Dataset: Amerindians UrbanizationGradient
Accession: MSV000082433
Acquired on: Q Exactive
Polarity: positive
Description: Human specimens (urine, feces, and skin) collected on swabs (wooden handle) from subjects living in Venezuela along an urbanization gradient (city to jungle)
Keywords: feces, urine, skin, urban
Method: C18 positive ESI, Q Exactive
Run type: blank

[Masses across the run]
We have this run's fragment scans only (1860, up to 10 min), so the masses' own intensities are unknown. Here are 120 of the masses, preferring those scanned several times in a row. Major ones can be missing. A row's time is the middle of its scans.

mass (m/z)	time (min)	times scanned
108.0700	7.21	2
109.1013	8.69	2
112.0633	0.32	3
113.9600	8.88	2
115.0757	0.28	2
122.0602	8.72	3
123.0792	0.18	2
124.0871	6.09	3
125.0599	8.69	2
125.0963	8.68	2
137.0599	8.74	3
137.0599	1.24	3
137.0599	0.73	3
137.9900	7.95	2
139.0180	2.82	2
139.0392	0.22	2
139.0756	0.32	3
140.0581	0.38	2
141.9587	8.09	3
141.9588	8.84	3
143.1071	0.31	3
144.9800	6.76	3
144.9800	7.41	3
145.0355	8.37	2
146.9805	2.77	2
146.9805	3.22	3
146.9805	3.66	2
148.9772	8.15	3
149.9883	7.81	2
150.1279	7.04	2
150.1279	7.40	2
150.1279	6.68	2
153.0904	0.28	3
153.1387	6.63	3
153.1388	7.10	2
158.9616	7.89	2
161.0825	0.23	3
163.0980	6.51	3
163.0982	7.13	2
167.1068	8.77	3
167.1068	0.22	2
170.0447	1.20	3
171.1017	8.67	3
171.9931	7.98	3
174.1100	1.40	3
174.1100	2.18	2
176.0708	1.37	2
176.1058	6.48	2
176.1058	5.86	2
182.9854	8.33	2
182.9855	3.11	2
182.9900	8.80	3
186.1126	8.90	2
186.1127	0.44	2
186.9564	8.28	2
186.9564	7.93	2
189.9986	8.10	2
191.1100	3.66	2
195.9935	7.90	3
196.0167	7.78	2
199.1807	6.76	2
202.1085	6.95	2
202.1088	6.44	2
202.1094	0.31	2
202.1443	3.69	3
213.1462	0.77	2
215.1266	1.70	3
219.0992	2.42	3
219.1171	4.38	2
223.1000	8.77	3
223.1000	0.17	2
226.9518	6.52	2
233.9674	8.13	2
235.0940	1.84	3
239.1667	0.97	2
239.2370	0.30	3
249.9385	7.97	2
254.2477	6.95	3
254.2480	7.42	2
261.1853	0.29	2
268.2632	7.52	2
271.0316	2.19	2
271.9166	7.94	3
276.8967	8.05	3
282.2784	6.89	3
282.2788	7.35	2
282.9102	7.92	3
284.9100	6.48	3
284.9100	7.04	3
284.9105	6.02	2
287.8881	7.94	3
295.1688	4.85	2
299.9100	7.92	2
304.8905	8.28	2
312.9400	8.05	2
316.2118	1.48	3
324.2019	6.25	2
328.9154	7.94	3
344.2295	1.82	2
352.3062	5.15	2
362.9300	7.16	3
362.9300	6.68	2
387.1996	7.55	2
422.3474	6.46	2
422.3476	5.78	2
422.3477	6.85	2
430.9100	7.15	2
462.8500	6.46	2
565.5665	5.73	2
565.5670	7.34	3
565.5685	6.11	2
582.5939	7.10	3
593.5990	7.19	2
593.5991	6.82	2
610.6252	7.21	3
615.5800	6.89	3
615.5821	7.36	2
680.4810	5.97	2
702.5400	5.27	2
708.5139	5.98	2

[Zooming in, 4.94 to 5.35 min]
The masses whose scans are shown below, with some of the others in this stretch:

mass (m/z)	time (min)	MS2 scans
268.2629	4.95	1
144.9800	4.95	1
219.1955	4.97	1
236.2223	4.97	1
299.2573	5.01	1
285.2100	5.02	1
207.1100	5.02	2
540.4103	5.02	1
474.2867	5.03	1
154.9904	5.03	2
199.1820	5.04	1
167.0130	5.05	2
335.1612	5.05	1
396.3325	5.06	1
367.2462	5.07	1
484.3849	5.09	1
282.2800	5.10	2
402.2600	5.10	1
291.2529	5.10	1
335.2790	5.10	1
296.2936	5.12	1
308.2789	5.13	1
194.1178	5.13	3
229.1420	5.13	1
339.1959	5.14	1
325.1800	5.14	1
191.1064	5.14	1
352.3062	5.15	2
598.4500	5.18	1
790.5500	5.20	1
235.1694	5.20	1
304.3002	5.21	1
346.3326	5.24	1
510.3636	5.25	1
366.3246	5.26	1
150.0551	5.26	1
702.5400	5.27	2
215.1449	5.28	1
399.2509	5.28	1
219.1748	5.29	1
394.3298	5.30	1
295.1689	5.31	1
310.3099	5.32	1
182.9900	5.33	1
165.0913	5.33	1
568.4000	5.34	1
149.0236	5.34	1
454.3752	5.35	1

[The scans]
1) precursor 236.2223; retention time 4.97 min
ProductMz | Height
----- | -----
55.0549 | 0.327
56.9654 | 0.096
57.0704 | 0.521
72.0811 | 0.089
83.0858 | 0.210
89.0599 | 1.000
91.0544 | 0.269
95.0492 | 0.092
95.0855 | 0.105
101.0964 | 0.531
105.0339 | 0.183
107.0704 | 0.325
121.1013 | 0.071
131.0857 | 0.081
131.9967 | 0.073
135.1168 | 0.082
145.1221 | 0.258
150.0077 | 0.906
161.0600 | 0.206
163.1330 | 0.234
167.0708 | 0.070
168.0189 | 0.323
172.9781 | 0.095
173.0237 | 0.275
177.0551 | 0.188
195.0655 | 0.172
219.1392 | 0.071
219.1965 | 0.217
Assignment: Tentatively 1-[2-(2-butoxyethoxy)ethoxy]butane, CCCCOCCOCCOCCCC (C12H26O3, [M+NH4]+). Estimated probability 0.59. Class: Organooxygen compounds.
Assigned peaks:
55.0549: C4H7+
57.0704: C4H9+
83.0858: C6H11+
95.0855: C7H11+
101.0964: C6H13O+
107.0704: C4H11O3+
121.1013: C9H13+
163.1330: C8H19O3+ (C4H11N lost)
219.1965: C12H27O3+ (NH3 lost)
Structure candidates for C12H26O3 [M+NH4]+, most likely first:
1-[2-(2-butoxyethoxy)ethoxy]butane, CCCCOCCOCCOCCCC: 0.59
none of these: 0.41

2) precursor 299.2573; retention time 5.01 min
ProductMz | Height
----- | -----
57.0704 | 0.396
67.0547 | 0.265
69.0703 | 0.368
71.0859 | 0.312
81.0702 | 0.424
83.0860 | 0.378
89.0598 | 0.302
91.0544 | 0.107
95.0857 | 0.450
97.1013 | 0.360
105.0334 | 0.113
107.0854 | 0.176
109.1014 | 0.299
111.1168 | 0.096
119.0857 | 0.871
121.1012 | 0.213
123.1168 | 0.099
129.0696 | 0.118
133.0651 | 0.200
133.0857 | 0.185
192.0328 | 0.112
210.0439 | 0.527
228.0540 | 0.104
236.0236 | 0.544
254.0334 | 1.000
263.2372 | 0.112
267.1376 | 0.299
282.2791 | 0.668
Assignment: C18H35O3+; most likely C18H34O3 as [M+H]+. No structure assigned. Estimated probability 0.75.
Assigned peaks:
57.0704: C4H9+
67.0547: C5H7+
69.0703: C5H9+
71.0859: C5H11+
81.0702: C6H9+
83.0860: C6H11+
91.0544: C7H7+
95.0857: C7H11+
97.1013: C7H13+
107.0854: C8H11+
109.1014: C8H13+
111.1168: C8H15+
119.0857: C9H11+
121.1012: C9H13+
123.1168: C9H15+
263.2372: C18H31O+ (2 H2O lost)

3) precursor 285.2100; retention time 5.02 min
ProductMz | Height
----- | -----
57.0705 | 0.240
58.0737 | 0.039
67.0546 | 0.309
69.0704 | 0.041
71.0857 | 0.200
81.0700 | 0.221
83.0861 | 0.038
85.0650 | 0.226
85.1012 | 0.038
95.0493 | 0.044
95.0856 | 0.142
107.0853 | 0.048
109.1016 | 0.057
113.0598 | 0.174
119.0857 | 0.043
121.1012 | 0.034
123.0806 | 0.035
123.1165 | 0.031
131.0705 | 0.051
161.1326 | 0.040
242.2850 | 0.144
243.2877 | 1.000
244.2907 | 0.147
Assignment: Low-mass fragments fit 109.1016 C8H13+, 95.0856 C7H11+, 85.0650 C5H9O+, 81.0700 C6H9+, 71.0857 C5H11+, 67.0546 C5H7+, 57.0705 C4H9+.

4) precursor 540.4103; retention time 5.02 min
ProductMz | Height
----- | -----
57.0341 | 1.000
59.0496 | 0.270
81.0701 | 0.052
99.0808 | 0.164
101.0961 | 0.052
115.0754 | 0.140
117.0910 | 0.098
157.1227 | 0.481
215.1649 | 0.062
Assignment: C27H58NO9+; most likely C27H54O9 as [M+NH4]+. No structure assigned. Estimated probability 0.89. Class: Organooxygen compounds.
Assigned peaks:
57.0341: C3H5O+
59.0496: C3H7O+
81.0701: C6H9+
99.0808: C6H11O+
101.0961: C6H13O+
115.0754: C6H11O2+
117.0910: C6H13O2+
157.1227: C9H17O2+
215.1649: C12H23O3+
Structure candidates for C27H54O9 [M+NH4]+, most likely first:
C=CCOCC(C)OCC(C)OCC(C)OCC(C)OCC(C)OCC(C)OCC(C)OCC(C)O (in silico): 0.19
C=CCOC(C)COC(C)COC(C)COC(C)COC(C)COC(C)COC(C)COC(C)CO (in silico): 0.03
none of these: 0.78

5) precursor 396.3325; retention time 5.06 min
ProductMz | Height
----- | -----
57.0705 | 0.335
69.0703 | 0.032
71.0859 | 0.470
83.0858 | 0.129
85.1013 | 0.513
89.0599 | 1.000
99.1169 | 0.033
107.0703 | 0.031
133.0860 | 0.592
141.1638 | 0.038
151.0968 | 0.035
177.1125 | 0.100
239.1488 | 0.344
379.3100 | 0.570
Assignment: Tentatively 2-[2-[2-[2-(2-decoxyethoxy)ethoxy]ethoxy]ethoxy]ethanol, CCCCCCCCCCOCCOCCOCCOCCOCCO or a related isomer (C20H42O6, [M+NH4]+). Estimated probability 0.53. Class: Organooxygen compounds.
Assigned peaks:
57.0705: C4H9+
71.0859: C5H11+
83.0858: C6H11+
85.1013: C6H13+
89.0599: C4H9O2+
133.0860: C6H13O3+
177.1125: C8H17O4+
239.1488: C10H23O6+

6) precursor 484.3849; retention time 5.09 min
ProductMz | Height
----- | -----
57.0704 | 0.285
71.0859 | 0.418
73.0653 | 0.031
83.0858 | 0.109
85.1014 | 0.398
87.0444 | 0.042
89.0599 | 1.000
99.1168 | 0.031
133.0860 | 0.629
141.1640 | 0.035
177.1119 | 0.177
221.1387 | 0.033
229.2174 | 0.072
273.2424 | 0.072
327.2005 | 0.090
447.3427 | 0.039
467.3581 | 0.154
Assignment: Tentatively CCCCCCCCCCOCCOCCOCCOCCOCCOCCOCCO or a related isomer (C24H50O8, [M+NH4]+). Estimated probability 0.68. Class: Organooxygen compounds.
Assigned peaks:
57.0704: C4H9+
71.0859: C5H11+
83.0858: C6H11+
85.1014: C6H13+
87.0444: C4H7O2+
89.0599: C4H9O2+
133.0860: C6H13O3+
177.1119: C8H17O4+
229.2174: C14H29O2+
327.2005: C14H31O8+
467.3581: C24H51O8+ (NH3 lost)

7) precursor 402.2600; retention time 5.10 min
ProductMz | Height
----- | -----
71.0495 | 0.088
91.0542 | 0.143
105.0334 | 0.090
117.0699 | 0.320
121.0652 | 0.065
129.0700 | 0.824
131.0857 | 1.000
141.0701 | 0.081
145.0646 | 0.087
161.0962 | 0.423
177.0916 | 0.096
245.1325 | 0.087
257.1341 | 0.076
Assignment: Low-mass fragments fit 141.0701 C11H9+, 131.0857 C10H11+, 129.0700 C10H9+, 121.0652 C8H9O+, 117.0699 C9H9+, 91.0542 C7H7+, 71.0495 C4H7O+. Ranked ion formulas (unconfirmed): C19H36N3O6+, score 0.30.

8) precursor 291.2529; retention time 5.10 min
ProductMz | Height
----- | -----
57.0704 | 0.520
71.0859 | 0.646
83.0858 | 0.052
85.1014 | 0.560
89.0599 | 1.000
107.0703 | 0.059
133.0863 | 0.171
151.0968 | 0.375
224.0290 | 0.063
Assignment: Tentatively 2-[2-(2-decoxyethoxy)ethoxy]ethanol, CCCCCCCCCCOCCOCCOCCO or a related isomer (C16H34O4, [M+H]+). Estimated probability 0.53. Class: Organooxygen compounds.
Assigned peaks:
57.0704: C4H9+
71.0859: C5H11+
83.0858: C6H11+
85.1014: C6H13+
107.0703: C4H11O3+
151.0968: C6H15O4+

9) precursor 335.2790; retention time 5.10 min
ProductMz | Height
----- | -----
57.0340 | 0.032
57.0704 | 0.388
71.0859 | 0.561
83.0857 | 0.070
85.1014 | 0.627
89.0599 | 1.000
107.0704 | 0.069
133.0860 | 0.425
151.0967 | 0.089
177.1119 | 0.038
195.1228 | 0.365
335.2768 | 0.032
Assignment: Tentatively 2-[2-[2-(2-decoxyethoxy)ethoxy]ethoxy]ethanol, CCCCCCCCCCOCCOCCOCCOCCO or a related isomer (C18H38O5, [M+H]+). Estimated probability 0.70. Class: Organooxygen compounds.
Assigned peaks:
57.0704: C4H9+
71.0859: C5H11+
83.0857: C6H11+
85.1014: C6H13+
107.0704: C4H11O3+
151.0967: C6H15O4+
195.1228: C8H19O5+
335.2768: C18H39O5+ (precursor)

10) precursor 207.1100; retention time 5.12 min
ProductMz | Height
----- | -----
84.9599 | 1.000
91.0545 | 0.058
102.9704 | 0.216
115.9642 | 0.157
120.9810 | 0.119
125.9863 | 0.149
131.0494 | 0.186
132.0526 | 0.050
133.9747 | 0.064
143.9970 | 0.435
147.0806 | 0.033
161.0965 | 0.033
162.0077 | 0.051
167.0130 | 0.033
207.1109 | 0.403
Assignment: Ion formula probably C9H16N2NaO2+. Another ion of the same compound would help confirm this. Much of the strong signal is not assigned to this ion.

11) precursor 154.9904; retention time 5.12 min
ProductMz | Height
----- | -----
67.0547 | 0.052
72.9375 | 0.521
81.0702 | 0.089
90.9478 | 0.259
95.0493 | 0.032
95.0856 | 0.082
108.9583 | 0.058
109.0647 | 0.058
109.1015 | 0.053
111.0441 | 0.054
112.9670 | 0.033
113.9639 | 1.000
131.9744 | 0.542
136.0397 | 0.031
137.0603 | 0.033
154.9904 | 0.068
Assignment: Likely inorganic or metal-containing ion. Estimated probability 0.80.

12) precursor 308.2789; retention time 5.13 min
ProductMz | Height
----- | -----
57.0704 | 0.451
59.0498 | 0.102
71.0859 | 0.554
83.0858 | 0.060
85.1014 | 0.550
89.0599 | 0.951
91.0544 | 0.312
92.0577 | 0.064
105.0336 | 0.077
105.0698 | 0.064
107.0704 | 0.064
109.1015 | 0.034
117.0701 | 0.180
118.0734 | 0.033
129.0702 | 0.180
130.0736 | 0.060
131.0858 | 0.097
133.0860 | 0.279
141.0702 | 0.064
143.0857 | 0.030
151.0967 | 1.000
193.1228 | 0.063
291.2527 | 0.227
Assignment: Appears at about the same time as scan 8, and together they fit one molecule, C16H34O4, as [M+H]+ there and [M+NH4]+ here. Tentatively 2-[2-(2-decoxyethoxy)ethoxy]ethanol, CCCCCCCCCCOCCOCCOCCO or a related isomer (C16H34O4, [M+NH4]+). Estimated probability 0.51. Class: Organooxygen compounds.
Assigned peaks:
57.0704: C4H9+
59.0498: C3H7O+
71.0859: C5H11+
83.0858: C6H11+
85.1014: C6H13+
91.0544: C7H7+
105.0698: C8H9+
107.0704: C4H11O3+
151.0967: C6H15O4+
291.2527: C16H35O4+ (NH3 lost)
Structure candidates for C16H34O4 [M+NH4]+, most likely first:
2-[2-(2-decoxyethoxy)ethoxy]ethanol, CCCCCCCCCCOCCOCCOCCO: 0.32
2-[2-[2-(7-methylnonoxy)ethoxy]ethoxy]ethanol, CCC(C)CCCCCCOCCOCCOCCO: 0.06
2-[2-[2-(8-methylnonoxy)ethoxy]ethoxy]ethanol, CC(C)CCCCCCCOCCOCCOCCO: 0.05
2-[2-[2-(3-methylnonoxy)ethoxy]ethoxy]ethanol, CCCCCCC(C)CCOCCOCCOCCO: 0.04
2-[2-[2-(2-methylnonoxy)ethoxy]ethoxy]ethanol, CCCCCCCC(C)COCCOCCOCCO: 0.03
none of these: 0.50

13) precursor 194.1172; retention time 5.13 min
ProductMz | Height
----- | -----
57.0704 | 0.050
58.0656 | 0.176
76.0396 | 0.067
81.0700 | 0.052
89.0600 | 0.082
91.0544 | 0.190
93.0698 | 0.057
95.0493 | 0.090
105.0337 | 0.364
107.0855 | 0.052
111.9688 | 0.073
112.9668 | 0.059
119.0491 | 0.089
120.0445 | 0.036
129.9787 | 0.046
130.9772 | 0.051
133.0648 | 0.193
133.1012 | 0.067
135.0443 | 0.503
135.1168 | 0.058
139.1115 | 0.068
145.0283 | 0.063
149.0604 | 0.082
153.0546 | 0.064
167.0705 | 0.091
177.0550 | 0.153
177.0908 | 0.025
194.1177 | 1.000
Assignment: Ion formula probably C11H16NO2+. Estimated probability 0.57.
Assigned peaks:
57.0704: C4H9+
58.0656: C3H8N+
76.0396: C2H6NO2+
81.0700: C6H9+
91.0544: C7H7+
93.0698: C7H9+
95.0493: C6H7O+ (C5H9NO lost)
105.0337: C7H5O+ (C4H11NO lost)
107.0855: C8H11+ (C3H5NO2 lost)
119.0491: C8H7O+ (C3H9NO lost)
120.0445: C7H6NO+ (C4H10O lost)
133.0648: C9H9O+ (C2H7NO lost)
133.1012: C10H13+ (CH3NO2 lost)
135.0443: C8H7O2+ (C3H9N lost)
135.1168: C10H15+ (CHNO2 lost)
139.1115: C9H15O+ (C2HNO lost)
149.0604: C9H9O2+ (C2H7N lost)
177.0908: C11H13O2+ (NH3 lost)
194.1177: C11H16NO2+ (precursor)

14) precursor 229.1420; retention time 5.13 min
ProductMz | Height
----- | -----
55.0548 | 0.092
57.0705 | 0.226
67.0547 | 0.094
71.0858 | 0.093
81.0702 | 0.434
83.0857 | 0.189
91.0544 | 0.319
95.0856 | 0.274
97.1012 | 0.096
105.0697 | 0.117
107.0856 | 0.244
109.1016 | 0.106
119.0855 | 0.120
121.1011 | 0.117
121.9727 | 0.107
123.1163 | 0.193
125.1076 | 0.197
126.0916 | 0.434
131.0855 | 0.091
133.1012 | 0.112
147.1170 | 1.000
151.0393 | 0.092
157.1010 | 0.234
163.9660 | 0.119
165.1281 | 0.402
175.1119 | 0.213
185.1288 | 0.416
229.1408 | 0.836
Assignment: Ion formula probably C10H22NaO4+. The call may need more than this one scan.

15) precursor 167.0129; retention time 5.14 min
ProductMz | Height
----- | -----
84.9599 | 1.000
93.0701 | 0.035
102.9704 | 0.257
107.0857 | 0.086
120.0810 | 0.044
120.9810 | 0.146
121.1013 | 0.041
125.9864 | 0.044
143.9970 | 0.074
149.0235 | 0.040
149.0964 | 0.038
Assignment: Likely inorganic or metal-containing ion. Estimated probability 0.80.

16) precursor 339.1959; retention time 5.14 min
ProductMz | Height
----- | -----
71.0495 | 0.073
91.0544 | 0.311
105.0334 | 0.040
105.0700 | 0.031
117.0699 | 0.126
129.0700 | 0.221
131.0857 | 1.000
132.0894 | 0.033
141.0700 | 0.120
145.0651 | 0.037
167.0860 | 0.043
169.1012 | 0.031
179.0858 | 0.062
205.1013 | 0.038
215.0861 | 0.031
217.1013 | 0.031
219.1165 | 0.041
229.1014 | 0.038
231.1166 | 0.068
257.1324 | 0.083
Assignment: C22H27O3+; most likely C22H26O3 as [M+H]+. No structure assigned. Estimated probability 0.76.
Assigned peaks:
71.0495: C4H7O+
91.0544: C7H7+
117.0699: C9H9+
129.0700: C10H9+
131.0857: C10H11+
141.0700: C11H9+
167.0860: C13H11+
179.0858: C14H11+
219.1165: C17H15+
257.1324: C20H17+

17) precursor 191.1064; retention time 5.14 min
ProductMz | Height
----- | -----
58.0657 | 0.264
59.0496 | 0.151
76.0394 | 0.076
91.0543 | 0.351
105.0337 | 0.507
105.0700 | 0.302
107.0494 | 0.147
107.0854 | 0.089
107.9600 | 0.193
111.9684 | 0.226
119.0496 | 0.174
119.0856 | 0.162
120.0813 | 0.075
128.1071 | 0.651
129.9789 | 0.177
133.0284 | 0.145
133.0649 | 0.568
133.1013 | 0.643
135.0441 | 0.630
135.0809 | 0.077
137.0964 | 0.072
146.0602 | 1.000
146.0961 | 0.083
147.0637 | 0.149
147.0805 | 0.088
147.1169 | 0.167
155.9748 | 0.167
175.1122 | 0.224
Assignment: Composition C12H15O2+; not identified further. Estimated probability 0.99.
Assigned peaks:
59.0496: C3H7O+
91.0543: C7H7+
105.0337: C7H5O+ (C5H10O lost)
105.0700: C8H9+ (C4H6O2 lost)
107.0494: C7H7O+ (C5H8O lost)
107.0854: C8H11+ (C4H4O2 lost)
119.0496: C8H7O+ (C4H8O lost)
119.0856: C9H11+ (C3H4O2 lost)
133.0284: C8H5O2+ (C4H10 lost)
133.0649: C9H9O+ (C3H6O lost)
133.1013: C10H13+ (C2H2O2 lost)
135.0441: C8H7O2+ (C4H8 lost)
135.0809: C9H11O+ (C3H4O lost)
137.0964: C9H13O+ (C3H2O lost)
147.0805: C10H11O+ (C2H4O lost)
147.1169: C11H15+ (CO2 lost)

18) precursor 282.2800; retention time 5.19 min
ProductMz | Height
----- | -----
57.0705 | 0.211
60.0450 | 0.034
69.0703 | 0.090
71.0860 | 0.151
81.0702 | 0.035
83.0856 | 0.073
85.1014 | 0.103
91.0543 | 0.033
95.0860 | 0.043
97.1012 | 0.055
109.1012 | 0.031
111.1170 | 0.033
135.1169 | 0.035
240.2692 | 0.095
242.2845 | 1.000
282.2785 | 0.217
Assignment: Ion formula probably C18H36NO+. Estimated probability 0.61.
Assigned peaks:
57.0705: C4H9+
69.0703: C5H9+
71.0860: C5H11+
83.0856: C6H11+
85.1014: C6H13+
95.0860: C7H11+
97.1012: C7H13+
240.2692: C16H34N+ (C2H2O lost)
282.2785: C18H36NO+ (precursor)
Structure candidates for C18H37NO2 [M+H-H2O]+, most likely first:
N-[(2S,3R)-3-hydroxyhexadecan-2-yl]acetamide, CCCCCCCCCCCCCC(O)C(C)NC(C)=O: 0.08
N-(16-hydroxyhexadecyl)acetamide, CC(=O)NCCCCCCCCCCCCCCCCO: 0.05
N-(1-hydroxyhexadecan-2-yl)acetamide, CCCCCCCCCCCCCCC(CO)NC(C)=O: 0.03
none of these: 0.84

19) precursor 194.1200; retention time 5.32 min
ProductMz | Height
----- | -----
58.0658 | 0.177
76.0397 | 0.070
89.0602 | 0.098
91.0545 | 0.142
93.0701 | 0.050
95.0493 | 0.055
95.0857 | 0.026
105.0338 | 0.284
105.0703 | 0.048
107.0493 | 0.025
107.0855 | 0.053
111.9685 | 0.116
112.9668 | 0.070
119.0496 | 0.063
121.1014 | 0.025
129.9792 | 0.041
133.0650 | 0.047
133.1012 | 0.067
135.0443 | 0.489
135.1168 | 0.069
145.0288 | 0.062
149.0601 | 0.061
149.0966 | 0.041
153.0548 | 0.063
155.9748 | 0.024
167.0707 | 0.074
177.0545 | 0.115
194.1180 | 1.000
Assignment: C11H16NO2+; most likely C11H15NO2 as [M+H]+. No structure assigned. Estimated probability 0.80.
Assigned peaks:
58.0658: C3H8N+
76.0397: C2H6NO2+
91.0545: C7H7+
93.0701: C7H9+
95.0493: C6H7O+ (C5H9NO lost)
95.0857: C7H11+ (C4H5NO2 lost)
105.0338: C7H5O+ (C4H11NO lost)
105.0703: C8H9+ (C3H7NO2 lost)
107.0493: C7H7O+ (C4H9NO lost)
107.0855: C8H11+ (C3H5NO2 lost)
119.0496: C8H7O+ (C3H9NO lost)
121.1014: C9H13+ (C2H3NO2 lost)
133.0650: C9H9O+ (C2H7NO lost)
133.1012: C10H13+ (CH3NO2 lost)
135.0443: C8H7O2+ (C3H9N lost)
135.1168: C10H15+ (CHNO2 lost)
149.0601: C9H9O2+ (C2H7N lost)
149.0966: C10H13O+ (CH3NO lost)
194.1180: C11H16NO2+ (precursor)

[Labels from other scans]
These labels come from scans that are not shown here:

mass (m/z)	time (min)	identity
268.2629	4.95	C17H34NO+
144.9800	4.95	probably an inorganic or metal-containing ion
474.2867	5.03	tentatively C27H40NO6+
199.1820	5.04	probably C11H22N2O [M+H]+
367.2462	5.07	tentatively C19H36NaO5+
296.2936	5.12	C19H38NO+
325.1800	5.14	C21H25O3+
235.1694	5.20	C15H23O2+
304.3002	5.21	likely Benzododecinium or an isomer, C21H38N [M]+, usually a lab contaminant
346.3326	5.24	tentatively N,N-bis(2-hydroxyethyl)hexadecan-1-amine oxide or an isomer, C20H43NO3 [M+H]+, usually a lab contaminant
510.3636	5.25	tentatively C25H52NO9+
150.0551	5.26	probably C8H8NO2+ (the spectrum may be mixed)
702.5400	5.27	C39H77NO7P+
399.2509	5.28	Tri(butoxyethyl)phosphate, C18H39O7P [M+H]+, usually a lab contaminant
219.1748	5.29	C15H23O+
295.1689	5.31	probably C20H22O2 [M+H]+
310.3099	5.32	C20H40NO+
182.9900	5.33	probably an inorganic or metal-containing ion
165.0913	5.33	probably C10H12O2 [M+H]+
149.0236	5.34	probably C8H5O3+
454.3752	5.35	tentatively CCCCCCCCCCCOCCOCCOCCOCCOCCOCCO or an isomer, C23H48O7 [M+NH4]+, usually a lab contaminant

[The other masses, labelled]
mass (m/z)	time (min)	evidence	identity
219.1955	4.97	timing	probably [M+H]+ of the molecule that gives 236.2223 (tentatively 1-[2-(2-butoxyethoxy)ethoxy]butane), usually a lab contaminant
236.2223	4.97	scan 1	tentatively 1-[2-(2-butoxyethoxy)ethoxy]butane, C12H26O3 [M+NH4]+, usually a lab contaminant
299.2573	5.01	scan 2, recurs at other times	probably C18H34O3 [M+H]+ (perhaps background, or a peak's tail)
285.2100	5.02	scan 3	unknown
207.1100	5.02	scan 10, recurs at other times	tentatively C9H16N2NaO2+ (the spectrum may be mixed) (perhaps background, or a peak's tail)
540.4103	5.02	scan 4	probably C27H54O9 [M+NH4]+
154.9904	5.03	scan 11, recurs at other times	probably an inorganic or metal-containing ion (perhaps background, or a peak's tail)
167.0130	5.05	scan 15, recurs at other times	probably an inorganic or metal-containing ion (perhaps background, or a peak's tail)
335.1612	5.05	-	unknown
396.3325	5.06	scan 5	tentatively 2-[2-[2-[2-(2-decoxyethoxy)ethoxy]ethoxy]ethoxy]ethanol or an isomer, C20H42O6 [M+NH4]+, usually a lab contaminant
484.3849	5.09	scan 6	tentatively CCCCCCCCCCOCCOCCOCCOCCOCCOCCOCCO or an isomer, C24H50O8 [M+NH4]+, usually a lab contaminant
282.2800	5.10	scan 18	tentatively C18H36NO+
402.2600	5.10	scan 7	unknown
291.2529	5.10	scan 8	tentatively 2-[2-(2-decoxyethoxy)ethoxy]ethanol or an isomer, C16H34O4 [M+H]+, usually a lab contaminant
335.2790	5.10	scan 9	tentatively 2-[2-[2-(2-decoxyethoxy)ethoxy]ethoxy]ethanol or an isomer, C18H38O5 [M+H]+, usually a lab contaminant
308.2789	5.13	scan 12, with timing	probably [M+NH4]+ of the molecule that gives 291.2529 (tentatively 2-[2-(2-decoxyethoxy)ethoxy]ethanol or an isomer), usually a lab contaminant
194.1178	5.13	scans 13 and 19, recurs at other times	probably C11H15NO2 [M+H]+ (perhaps background, or a peak's tail)
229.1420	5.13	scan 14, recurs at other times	tentatively C10H22NaO4+ (perhaps background, or a peak's tail)
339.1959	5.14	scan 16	probably C22H26O3 [M+H]+
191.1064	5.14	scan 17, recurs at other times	C12H15O2+ (perhaps background, or a peak's tail)
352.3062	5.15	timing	probably [M+NH4]+ of the molecule that gives 335.2790 (C18H38O5), usually a lab contaminant
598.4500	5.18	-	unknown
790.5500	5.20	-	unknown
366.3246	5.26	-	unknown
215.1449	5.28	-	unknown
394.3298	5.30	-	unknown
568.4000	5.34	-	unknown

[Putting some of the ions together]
- At 4.97 min, 2 masses probably come from one molecule, tentatively 1-[2-(2-butoxyethoxy)ethoxy]butane (C12H26O3), usually a lab contaminant: 236.2223 [M+NH4]+ and 219.1955 [M+H]+.
- At 5.10 min, 2 masses probably come from one molecule, tentatively 2-[2-(2-decoxyethoxy)ethoxy]ethanol or an isomer (C16H34O4), usually a lab contaminant: 291.2529 [M+H]+ and 308.2789 [M+NH4]+.
- At 5.10 min, 2 masses probably come from one molecule, tentatively 2-[2-[2-(2-decoxyethoxy)ethoxy]ethoxy]ethanol or an isomer (C18H38O5), usually a lab contaminant: 335.2790 [M+H]+ and 352.3062 [M+NH4]+.